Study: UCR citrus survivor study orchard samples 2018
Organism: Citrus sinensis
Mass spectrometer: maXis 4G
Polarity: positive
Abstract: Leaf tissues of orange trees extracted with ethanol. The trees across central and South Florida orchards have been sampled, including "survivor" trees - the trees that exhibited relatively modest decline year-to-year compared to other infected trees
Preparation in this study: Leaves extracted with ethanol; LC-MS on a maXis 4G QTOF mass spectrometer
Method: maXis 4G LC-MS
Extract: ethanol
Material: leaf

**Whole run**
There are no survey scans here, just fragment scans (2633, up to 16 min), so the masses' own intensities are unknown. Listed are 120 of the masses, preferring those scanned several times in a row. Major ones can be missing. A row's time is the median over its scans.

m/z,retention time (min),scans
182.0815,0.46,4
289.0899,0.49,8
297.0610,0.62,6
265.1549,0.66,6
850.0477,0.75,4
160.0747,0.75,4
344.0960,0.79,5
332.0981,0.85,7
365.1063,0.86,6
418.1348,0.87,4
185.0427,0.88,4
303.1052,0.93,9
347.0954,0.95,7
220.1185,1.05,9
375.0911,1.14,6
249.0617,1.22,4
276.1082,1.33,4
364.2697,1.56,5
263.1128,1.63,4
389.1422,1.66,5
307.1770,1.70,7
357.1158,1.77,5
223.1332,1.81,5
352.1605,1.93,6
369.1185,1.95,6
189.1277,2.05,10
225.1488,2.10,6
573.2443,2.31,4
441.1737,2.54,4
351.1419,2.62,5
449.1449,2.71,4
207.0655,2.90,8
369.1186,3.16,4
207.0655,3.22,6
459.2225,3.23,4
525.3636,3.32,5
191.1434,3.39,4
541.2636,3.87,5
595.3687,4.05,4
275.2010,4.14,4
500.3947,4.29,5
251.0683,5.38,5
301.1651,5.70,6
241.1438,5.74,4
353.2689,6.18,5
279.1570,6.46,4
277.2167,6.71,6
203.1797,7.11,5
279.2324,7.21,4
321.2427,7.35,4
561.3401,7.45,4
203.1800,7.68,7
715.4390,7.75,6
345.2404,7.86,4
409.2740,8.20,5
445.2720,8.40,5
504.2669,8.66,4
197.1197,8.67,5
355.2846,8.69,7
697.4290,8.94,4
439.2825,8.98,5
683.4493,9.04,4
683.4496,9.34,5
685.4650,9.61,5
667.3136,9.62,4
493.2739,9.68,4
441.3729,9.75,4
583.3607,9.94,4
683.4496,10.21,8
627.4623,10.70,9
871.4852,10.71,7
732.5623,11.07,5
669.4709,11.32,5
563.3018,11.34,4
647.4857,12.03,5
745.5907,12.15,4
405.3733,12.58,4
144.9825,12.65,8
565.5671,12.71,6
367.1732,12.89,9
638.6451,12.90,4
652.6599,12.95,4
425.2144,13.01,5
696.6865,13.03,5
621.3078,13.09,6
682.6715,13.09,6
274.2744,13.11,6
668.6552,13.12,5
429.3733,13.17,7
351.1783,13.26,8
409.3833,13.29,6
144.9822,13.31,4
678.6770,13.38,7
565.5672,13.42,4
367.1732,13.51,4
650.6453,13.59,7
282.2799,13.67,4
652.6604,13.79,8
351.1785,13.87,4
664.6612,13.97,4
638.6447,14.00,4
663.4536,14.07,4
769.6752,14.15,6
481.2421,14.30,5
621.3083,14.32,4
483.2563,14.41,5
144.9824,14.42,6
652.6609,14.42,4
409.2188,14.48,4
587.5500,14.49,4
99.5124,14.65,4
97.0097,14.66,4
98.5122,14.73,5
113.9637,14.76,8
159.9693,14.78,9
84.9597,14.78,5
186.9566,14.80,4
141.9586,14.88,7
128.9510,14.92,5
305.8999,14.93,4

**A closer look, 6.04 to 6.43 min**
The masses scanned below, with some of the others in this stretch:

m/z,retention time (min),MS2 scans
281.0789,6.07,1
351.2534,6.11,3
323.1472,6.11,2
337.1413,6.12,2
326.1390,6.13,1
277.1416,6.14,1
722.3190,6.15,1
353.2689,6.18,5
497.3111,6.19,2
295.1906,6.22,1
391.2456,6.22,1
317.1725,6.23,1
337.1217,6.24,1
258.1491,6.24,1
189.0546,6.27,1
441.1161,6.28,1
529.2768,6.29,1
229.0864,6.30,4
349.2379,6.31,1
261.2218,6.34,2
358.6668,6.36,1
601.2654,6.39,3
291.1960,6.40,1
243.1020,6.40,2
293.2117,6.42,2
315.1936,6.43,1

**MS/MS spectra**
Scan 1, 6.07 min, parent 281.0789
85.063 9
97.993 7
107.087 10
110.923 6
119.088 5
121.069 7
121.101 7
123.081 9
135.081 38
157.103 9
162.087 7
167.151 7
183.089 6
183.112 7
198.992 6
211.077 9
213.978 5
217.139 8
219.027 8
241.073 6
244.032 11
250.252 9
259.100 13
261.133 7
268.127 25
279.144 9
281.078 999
Ion formula probably C15H14NaO4+. A better scan would help confirm this.

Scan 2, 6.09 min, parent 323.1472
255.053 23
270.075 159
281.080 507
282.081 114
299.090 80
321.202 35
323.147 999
Ion formula probably C15H24NaO6+. Possibly formed in the source.

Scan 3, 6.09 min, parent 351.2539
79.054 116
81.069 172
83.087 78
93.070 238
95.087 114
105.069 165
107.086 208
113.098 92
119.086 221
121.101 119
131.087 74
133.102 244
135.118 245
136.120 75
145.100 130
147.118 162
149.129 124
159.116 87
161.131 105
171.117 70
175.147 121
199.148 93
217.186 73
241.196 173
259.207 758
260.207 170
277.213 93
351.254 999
C21H35O4+; most likely C21H34O4 as [M+H]+. No structure assigned. Estimated probability 0.91.
Fragment ions: 351.254: precursor; 259.207: C18H27O+ (loss of C3H8O3); 241.196: C18H25+; 175.147: C13H19+; 171.117: C13H15+; 159.116: C12H15+; 135.118: C10H15+; 133.102: C10H13+; 131.087: C10H11+; 121.101: C9H13+; 119.086: C9H11+; 107.086: C8H11+; 93.070: C7H9+; 81.069: C6H9+; 79.054: C6H7+

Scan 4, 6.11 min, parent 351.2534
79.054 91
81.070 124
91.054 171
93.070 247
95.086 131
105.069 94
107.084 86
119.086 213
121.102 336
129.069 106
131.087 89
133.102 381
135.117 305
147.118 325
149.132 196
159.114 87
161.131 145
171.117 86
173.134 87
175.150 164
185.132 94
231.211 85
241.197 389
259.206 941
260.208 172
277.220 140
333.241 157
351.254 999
C21H35O4+; most likely C21H34O4 as [M+H]+. No structure assigned. Estimated probability 0.91.
Fragment ions: 351.254: precursor; 259.206: C18H27O+ (loss of C3H8O3); 231.211: C17H27+; 185.132: C14H17+; 171.117: C13H15+; 149.132: C11H17+; 147.118: C11H15+; 135.117: C10H15+; 133.102: C10H13+; 129.069: C10H9+; 121.102: C9H13+; 119.086: C9H11+; 105.069: C8H9+; 95.086: C7H11+; 93.070: C7H9+; 91.054: C7H7+; 81.070: C6H9+; 79.054: C6H7+

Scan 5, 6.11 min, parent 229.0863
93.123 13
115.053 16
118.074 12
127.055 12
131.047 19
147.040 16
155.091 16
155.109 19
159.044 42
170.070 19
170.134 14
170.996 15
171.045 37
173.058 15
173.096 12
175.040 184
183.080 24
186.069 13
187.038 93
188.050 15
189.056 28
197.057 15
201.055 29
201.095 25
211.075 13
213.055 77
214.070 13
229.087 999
Composition C14H13O3+; not identified further. A better scan would help confirm this.

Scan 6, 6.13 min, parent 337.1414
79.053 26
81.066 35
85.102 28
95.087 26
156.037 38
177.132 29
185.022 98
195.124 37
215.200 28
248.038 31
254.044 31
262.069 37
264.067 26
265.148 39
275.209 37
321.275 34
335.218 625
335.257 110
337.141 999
Ion formula probably C19H22NaO4+. A better scan would help confirm this.

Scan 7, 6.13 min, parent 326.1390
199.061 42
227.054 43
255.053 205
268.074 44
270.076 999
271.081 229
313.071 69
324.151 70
Neutral losses: C4H8 to 270.076. Tentative formulas, best first: C19H20NO4+ 0.85.

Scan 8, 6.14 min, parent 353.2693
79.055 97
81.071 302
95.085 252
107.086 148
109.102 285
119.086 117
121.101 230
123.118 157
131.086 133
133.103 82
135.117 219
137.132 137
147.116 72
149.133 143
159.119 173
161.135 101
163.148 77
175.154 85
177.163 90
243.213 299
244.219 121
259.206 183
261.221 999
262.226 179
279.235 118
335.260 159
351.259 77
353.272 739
Fragments with one fitting formula: 163.148 C12H19+, 135.117 C10H15+, 131.086 C10H11+, 123.118 C9H15+, 121.101 C9H13+, 119.086 C9H11+, 107.086 C8H11+.

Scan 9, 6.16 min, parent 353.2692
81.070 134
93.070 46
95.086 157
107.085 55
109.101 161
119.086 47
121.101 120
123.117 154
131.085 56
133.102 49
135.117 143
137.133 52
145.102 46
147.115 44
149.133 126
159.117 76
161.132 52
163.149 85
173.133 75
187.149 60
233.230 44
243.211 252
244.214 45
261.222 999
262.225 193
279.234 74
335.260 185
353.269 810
Composition C21H37O4+; not identified further. Estimated probability 1.00. Class: Fatty Acyls.
Fragment ions: 353.269: precursor; 261.222: C18H29O+ (loss of C3H8O3); 243.211: C18H27+; 173.133: C13H17+; 163.149: C12H19+; 159.117: C12H15+; 149.133: C11H17+; 137.133: C10H17+; 135.117: C10H15+; 133.102: C10H13+; 131.085: C10H11+; 123.117: C9H15+; 121.101: C9H13+; 119.086: C9H11+; 109.101: C8H13+; 107.085: C8H11+; 95.086: C7H11+; 93.070: C7H9+; 81.070: C6H9+

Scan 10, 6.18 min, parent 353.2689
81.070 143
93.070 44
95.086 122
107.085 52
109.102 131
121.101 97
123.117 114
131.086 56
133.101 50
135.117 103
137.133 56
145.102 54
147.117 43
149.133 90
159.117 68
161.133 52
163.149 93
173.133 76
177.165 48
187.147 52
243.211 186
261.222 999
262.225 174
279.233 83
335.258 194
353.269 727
Composition C21H37O4+; not identified further. Estimated probability 1.00. Class: Fatty Acyls.
Fragment ions: 353.269: precursor; 335.258: C21H35O3+ (loss of H2O); 279.233: C18H31O2+ (loss of C3H6O2); 261.222: C18H29O+ (loss of C3H8O3); 243.211: C18H27+; 187.147: C14H19+; 177.165: C13H21+; 173.133: C13H17+; 161.133: C12H17+; 159.117: C12H15+; 149.133: C11H17+; 147.117: C11H15+; 145.102: C11H13+; 137.133: C10H17+; 135.117: C10H15+; 133.101: C10H13+; 131.086: C10H11+; 123.117: C9H15+; 121.101: C9H13+; 109.102: C8H13+; 107.085: C8H11+; 95.086: C7H11+; 93.070: C7H9+; 81.070: C6H9+

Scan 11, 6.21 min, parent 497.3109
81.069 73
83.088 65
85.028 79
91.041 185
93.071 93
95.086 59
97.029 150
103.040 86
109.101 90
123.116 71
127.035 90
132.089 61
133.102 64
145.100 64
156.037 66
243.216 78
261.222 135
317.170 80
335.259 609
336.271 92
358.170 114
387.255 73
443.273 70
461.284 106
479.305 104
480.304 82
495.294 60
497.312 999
Composition C27H45O8+; not identified further.

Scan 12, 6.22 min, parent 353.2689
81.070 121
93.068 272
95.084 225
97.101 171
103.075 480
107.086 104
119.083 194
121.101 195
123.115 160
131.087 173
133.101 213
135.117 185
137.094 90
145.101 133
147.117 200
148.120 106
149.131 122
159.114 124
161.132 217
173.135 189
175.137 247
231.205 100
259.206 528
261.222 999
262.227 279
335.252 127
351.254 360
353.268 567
Composition C21H37O4+; not identified further. Estimated probability 0.99.
Fragment ions: 353.268: precursor; 261.222: C18H29O+ (loss of C3H8O3); 259.206: C18H27O+; 161.132: C12H17+; 147.117: C11H15+; 145.101: C11H13+; 135.117: C10H15+; 133.101: C10H13+; 121.101: C9H13+; 107.086: C8H11+; 103.075: C5H11O2+; 97.101: C7H13+; 81.070: C6H9+

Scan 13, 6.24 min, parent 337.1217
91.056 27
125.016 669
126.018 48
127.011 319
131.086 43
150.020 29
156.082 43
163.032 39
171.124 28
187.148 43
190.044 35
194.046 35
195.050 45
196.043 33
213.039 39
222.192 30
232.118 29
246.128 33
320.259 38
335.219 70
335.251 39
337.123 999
[M+H]+ of C19H17ClN4, probably Fenbuconazole, N#CC(CCc1ccc(Cl)cc1)(Cn1cncn1)c1ccccc1. Estimated probability 0.82.
Chance of each structure for C19H17ClN4 [M+H]+: Fenbuconazole, N#CC(CCc1ccc(Cl)cc1)(Cn1cncn1)c1ccccc1 (0.82); not listed (0.18)
Fragment ions: 337.123: precursor; 246.128: C18H16N+ (loss of CH2ClN3); 163.032: C10H8Cl+; 156.082: C11H10N+; 131.086: C10H11+; 125.016: C7H6Cl+ chlorobenzyl

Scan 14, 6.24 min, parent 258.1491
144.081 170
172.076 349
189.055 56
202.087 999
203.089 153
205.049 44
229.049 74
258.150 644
C16H20NO2+; most likely C16H19NO2 as [M+H]+. No structure assigned. Estimated probability 0.84.
Chance of each structure for C16H19NO2 [M+H]+: 4-methoxy-1-methyl-3-(3-methylbut-2-enyl)quinolin-2-one, COc1c(CC=C(C)C)c(=O)n(C)c2ccccc12 (0.31); not listed (0.69)
Fragment ions: 258.150: precursor; 202.087: C12H12NO2+ (loss of C4H8); 172.076: C11H10NO+ (loss of C5H10O); 144.081: C10H10N+

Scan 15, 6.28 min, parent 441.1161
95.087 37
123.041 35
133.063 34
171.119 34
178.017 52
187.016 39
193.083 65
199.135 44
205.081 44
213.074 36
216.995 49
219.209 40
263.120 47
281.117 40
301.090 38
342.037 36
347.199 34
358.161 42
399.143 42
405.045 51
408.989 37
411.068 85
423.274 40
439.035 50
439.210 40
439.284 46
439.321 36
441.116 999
Composition C21H22NaO9+; not identified further.

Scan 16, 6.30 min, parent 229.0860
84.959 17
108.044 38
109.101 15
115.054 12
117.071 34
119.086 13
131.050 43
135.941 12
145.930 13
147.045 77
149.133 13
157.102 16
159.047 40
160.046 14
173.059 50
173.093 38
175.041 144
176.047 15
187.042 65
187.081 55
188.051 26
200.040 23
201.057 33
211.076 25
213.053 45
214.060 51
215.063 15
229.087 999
Composition C14H13O3+; not identified further.

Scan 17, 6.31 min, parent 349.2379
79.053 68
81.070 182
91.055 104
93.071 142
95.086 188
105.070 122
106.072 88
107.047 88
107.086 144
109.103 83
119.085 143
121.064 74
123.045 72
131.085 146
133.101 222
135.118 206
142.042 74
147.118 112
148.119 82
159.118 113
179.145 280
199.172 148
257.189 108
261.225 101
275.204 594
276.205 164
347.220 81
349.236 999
Composition C21H33O4+; not identified further.

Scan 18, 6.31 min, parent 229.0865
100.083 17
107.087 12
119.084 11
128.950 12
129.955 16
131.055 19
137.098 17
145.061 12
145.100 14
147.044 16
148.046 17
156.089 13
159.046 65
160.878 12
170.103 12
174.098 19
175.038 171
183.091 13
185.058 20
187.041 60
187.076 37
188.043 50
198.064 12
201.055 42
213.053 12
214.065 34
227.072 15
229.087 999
Composition C14H13O3+; not identified further.

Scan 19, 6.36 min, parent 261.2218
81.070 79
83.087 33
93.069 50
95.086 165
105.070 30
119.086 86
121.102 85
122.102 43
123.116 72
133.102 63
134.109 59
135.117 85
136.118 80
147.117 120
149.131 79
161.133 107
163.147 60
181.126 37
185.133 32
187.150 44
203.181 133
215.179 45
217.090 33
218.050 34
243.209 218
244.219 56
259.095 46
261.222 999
Composition C18H29O+; not identified further.

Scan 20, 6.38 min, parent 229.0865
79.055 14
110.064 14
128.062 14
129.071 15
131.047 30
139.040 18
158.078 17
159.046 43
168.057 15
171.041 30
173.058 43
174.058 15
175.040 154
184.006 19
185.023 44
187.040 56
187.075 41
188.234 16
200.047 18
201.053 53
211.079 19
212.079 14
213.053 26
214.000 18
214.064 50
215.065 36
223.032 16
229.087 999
Composition C14H13O3+; not identified further.

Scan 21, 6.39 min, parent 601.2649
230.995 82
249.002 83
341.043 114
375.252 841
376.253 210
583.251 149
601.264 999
Ion formula probably C27H46NaO11S+. A better scan would help confirm this. Estimated probability 0.80.
Fragment ions: 601.264: precursor; 375.252: C21H36NaO4+; 230.995: C8H7O6S+

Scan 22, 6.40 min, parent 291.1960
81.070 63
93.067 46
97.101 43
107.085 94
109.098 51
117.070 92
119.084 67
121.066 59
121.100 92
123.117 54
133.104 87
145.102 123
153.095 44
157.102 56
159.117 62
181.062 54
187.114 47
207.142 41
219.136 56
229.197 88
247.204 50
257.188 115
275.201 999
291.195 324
Composition C18H27O3+; not identified further.

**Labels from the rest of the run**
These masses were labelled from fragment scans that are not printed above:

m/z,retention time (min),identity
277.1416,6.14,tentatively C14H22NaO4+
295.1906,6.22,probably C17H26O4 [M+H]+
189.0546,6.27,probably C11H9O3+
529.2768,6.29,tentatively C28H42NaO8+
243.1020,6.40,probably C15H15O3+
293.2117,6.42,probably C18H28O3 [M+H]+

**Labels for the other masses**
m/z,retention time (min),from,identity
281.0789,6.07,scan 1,tentatively C15H14NaO4+
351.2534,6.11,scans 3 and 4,probably C21H34O4 [M+H]+
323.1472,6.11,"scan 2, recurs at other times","tentatively C15H24NaO6+ (perhaps background, or a peak's tail)"
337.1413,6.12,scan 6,tentatively C19H22NaO4+
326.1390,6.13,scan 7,unlabelled
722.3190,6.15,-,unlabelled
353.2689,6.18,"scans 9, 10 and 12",C21H37O4+
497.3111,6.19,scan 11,probably C27H45O8+
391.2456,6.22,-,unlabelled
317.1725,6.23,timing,probably [M+Na]+ of the molecule that gives 295.1906 (C17H26O4)
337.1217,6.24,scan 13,"likely Fenbuconazole, C19H17ClN4 [M+H]+"
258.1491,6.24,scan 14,probably C16H19NO2 [M+H]+
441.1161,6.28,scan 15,probably C21H22NaO9+
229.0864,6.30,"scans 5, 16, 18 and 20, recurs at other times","probably C14H13O3+ (perhaps background, or a peak's tail)"
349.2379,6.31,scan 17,probably C21H33O4+
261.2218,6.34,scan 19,probably C18H29O+
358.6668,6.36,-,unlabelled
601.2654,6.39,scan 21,tentatively C27H46NaO11S+
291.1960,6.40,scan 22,probably C18H27O3+
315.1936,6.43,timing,probably [M+Na]+ of the molecule that gives 293.2117 (C18H28O3)

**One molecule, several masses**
- At 6.22 min, 2 masses probably come from one molecule, C17H26O4: 295.1906 [M+H]+ and 317.1725 [M+Na]+.
- At 6.42 min, 2 masses probably come from one molecule, C18H28O3: 293.2117 [M+H]+ and 315.1936 [M+Na]+.